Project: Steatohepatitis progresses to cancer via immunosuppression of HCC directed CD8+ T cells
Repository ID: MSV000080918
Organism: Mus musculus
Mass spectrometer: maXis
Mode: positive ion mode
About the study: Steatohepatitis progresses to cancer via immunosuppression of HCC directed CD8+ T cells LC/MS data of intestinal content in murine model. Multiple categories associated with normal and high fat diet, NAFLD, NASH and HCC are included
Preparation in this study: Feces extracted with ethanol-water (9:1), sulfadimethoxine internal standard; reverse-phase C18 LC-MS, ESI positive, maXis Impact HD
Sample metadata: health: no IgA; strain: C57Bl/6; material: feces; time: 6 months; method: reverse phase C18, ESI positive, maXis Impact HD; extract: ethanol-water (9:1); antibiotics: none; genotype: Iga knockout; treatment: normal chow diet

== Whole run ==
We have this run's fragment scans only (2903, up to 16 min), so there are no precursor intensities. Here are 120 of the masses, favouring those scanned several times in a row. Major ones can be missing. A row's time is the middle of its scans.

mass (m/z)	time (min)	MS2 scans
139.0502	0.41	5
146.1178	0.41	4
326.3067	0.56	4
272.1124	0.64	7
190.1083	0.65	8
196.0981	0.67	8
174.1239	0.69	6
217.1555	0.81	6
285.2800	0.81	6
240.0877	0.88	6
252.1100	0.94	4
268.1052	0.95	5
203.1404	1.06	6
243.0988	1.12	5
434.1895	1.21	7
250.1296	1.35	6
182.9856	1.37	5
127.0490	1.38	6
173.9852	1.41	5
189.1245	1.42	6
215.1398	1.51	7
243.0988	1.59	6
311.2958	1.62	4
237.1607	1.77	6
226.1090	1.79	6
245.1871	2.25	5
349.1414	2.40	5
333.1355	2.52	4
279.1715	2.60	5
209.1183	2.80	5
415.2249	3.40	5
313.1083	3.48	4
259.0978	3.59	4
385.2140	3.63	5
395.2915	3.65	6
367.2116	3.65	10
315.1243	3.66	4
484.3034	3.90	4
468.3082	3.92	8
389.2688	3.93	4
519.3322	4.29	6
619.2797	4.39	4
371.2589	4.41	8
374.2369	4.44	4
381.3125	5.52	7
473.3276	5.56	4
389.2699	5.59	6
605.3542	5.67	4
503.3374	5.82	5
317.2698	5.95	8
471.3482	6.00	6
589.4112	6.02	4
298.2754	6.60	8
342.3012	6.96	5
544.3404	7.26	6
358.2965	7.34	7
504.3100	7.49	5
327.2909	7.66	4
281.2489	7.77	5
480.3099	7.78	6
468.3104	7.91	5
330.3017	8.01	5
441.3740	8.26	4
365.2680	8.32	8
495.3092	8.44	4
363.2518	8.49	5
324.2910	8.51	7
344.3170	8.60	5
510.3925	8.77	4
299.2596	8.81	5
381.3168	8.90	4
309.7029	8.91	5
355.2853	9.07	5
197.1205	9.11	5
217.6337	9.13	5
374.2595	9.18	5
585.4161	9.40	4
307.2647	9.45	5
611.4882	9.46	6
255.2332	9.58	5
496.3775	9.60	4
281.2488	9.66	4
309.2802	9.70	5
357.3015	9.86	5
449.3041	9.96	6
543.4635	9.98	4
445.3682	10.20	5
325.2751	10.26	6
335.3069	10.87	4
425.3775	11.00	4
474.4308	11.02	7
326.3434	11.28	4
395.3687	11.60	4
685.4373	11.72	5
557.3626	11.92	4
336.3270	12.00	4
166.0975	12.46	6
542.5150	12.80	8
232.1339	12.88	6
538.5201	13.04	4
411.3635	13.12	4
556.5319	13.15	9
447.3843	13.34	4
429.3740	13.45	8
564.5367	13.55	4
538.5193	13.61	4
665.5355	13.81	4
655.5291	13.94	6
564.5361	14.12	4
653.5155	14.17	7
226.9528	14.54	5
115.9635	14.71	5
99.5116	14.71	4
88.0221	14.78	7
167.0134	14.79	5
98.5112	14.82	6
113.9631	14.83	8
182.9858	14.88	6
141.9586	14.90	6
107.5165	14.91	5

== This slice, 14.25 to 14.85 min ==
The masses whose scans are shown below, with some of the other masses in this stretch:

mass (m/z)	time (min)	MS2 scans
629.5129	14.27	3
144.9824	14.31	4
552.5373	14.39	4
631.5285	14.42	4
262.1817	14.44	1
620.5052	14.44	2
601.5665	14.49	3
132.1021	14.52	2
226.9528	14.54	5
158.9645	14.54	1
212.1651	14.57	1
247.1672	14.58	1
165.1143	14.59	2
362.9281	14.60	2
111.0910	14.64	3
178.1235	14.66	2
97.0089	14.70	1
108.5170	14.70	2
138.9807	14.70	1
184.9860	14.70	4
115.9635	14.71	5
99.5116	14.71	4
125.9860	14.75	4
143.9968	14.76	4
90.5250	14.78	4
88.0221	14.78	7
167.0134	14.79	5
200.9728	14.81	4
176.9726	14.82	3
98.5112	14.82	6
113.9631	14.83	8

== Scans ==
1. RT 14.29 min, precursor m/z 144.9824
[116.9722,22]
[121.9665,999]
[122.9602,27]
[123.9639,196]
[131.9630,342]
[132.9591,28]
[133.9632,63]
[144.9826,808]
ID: Reads as inorganic or metal-containing ion.

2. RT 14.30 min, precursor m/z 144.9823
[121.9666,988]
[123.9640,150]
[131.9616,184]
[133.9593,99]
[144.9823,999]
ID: Reads as inorganic or metal-containing ion.

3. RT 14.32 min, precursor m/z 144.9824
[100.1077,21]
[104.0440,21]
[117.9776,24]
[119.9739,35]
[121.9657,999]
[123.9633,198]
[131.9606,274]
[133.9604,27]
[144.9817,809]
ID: Reads as inorganic or metal-containing ion.

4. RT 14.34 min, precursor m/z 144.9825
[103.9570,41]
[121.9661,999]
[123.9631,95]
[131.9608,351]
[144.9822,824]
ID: Reads as inorganic or metal-containing ion.

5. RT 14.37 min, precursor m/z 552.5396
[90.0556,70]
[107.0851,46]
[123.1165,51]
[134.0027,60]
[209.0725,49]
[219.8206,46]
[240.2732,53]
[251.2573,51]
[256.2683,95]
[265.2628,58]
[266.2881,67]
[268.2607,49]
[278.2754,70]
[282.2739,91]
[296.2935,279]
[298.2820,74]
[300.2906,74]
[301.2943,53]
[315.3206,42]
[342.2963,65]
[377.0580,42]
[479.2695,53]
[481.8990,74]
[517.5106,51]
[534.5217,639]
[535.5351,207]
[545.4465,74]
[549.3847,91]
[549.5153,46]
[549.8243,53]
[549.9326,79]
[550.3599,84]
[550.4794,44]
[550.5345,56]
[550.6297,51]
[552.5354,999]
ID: Ion formula C35H70NO3+; adduct and structure open. A better scan would help confirm this.

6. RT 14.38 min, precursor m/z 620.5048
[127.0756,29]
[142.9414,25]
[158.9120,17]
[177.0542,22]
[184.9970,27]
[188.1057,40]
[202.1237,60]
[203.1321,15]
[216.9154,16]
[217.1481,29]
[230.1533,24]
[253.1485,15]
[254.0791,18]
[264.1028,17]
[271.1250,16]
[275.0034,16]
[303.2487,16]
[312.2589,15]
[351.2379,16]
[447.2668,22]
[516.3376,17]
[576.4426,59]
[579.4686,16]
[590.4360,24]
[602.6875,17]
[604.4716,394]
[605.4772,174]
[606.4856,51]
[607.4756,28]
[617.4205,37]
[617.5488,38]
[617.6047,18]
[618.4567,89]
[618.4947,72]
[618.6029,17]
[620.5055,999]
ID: Tentative formulas, best first: C41H66NO3+ 0.45. Small ions: 127.0756 C7H11O2+.

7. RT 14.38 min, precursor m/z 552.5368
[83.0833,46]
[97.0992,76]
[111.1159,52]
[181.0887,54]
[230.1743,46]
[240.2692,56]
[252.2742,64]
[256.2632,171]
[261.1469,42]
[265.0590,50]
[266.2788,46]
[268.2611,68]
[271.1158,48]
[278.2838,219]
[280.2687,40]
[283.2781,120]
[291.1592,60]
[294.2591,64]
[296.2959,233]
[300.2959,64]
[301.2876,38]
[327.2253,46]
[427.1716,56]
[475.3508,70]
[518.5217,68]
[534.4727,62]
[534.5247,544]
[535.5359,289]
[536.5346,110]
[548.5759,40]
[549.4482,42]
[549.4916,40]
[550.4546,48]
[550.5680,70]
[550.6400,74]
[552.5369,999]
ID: Probably Cer 35:1;O2, C35H69NO3, as [M+H]+.

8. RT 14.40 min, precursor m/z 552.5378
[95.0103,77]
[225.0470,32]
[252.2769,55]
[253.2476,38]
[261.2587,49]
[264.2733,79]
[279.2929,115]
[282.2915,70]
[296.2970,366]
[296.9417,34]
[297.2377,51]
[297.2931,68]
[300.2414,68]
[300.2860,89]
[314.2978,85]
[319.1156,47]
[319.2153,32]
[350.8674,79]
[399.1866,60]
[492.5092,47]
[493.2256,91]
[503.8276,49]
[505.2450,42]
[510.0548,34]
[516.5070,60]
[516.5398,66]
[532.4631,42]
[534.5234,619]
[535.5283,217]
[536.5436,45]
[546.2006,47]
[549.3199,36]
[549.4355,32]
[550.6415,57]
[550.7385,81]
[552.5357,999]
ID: Ion formula C35H70NO3+; adduct and structure open.

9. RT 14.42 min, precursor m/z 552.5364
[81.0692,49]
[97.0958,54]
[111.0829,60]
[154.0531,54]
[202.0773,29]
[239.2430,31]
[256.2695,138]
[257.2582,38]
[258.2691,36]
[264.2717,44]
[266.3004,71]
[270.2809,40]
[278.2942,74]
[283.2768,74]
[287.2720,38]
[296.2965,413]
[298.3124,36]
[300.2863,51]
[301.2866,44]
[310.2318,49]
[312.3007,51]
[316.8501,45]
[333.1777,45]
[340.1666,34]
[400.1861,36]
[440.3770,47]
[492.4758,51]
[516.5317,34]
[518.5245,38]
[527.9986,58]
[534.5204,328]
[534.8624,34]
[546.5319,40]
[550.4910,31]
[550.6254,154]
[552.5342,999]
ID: Ion formula C35H70NO3+; adduct and structure open.

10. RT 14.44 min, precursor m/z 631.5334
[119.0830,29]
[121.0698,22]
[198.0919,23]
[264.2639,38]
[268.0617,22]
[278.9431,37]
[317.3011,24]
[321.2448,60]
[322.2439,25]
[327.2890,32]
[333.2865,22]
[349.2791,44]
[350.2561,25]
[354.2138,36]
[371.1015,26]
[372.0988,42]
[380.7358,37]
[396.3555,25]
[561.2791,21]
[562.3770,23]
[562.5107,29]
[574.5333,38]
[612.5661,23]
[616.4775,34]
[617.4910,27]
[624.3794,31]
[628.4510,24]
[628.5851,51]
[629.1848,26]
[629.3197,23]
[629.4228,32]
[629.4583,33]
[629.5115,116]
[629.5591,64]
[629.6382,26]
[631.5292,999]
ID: Ion formula probably C40H71O5+. A better scan would help confirm this.

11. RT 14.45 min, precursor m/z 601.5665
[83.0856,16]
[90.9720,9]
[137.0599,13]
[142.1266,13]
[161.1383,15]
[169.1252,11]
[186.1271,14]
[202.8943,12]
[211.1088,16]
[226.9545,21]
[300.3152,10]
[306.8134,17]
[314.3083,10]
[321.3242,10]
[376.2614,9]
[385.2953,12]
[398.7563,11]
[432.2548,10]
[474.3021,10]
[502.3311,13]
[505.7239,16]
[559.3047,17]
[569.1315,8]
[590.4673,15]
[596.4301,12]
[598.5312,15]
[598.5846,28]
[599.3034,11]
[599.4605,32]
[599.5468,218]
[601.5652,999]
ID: Small ions: 137.0599 C8H9O2+, 83.0856 C6H11+.

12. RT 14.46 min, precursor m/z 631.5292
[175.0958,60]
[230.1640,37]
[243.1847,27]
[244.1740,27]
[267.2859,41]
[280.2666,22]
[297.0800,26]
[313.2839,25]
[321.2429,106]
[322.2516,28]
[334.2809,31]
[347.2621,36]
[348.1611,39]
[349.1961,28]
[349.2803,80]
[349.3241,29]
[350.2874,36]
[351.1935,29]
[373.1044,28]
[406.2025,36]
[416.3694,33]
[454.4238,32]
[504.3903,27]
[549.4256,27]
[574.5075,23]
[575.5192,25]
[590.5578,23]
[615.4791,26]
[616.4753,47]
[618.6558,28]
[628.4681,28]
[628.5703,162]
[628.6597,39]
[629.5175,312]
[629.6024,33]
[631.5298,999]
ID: Ion formula probably C40H71O5+. A better scan would help confirm this.

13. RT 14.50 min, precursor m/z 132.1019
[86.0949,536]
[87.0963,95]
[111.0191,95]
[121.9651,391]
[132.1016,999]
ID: Ion formula C6H14NO2+; adduct and structure open.

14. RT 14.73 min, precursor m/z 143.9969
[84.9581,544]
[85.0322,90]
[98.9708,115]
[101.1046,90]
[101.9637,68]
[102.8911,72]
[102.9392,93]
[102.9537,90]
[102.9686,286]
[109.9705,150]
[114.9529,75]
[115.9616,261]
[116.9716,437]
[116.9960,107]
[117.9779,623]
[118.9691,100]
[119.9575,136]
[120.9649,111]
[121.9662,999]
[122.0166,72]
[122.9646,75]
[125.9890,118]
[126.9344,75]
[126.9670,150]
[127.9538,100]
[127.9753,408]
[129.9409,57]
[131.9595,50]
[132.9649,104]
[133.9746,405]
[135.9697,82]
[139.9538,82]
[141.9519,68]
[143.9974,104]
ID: Reads as inorganic or metal-containing ion.

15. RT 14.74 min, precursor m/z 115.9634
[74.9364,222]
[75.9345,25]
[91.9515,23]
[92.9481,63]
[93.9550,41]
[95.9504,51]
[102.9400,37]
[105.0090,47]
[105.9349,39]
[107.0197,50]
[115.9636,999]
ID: Reads as inorganic or metal-containing ion.

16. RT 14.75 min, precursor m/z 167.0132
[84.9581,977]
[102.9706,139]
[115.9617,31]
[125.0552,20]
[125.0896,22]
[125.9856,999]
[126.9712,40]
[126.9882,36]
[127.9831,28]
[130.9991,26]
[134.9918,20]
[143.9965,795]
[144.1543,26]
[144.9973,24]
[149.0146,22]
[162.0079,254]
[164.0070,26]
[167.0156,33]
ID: Reads as inorganic or metal-containing ion.

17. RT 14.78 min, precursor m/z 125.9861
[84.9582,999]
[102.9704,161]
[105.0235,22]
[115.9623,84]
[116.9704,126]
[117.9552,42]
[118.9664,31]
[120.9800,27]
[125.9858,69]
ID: Reads as inorganic or metal-containing ion.

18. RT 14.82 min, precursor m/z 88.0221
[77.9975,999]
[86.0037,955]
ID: Ion formula C3H6NS+; adduct and structure open. A better scan would help confirm this.

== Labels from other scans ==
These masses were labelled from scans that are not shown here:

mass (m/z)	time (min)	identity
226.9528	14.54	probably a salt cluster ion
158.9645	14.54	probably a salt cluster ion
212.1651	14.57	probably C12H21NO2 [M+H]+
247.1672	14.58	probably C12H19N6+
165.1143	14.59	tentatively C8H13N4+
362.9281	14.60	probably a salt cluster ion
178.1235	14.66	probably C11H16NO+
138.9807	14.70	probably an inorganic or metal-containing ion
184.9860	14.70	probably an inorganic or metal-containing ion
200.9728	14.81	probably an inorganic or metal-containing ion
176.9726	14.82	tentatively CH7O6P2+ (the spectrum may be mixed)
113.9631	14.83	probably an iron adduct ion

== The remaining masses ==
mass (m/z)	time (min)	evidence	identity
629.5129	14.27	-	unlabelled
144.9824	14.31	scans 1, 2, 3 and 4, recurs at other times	probably an inorganic or metal-containing ion (perhaps background, or a peak's tail)
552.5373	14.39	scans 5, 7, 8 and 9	likely Cer 35:1;O2, C35H69NO3 [M+H]+
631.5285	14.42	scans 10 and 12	tentatively C40H71O5+
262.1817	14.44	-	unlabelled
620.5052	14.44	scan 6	unlabelled
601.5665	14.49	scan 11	unlabelled
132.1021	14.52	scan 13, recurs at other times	probably C6H14NO2+ (perhaps background, or a peak's tail)
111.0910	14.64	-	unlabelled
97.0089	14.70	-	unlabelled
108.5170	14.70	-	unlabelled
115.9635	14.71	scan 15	probably an inorganic or metal-containing ion
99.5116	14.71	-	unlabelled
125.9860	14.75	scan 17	probably an inorganic or metal-containing ion
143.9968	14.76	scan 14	probably an inorganic or metal-containing ion
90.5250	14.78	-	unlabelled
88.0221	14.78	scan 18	probably C3H6NS+
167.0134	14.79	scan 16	probably an inorganic or metal-containing ion
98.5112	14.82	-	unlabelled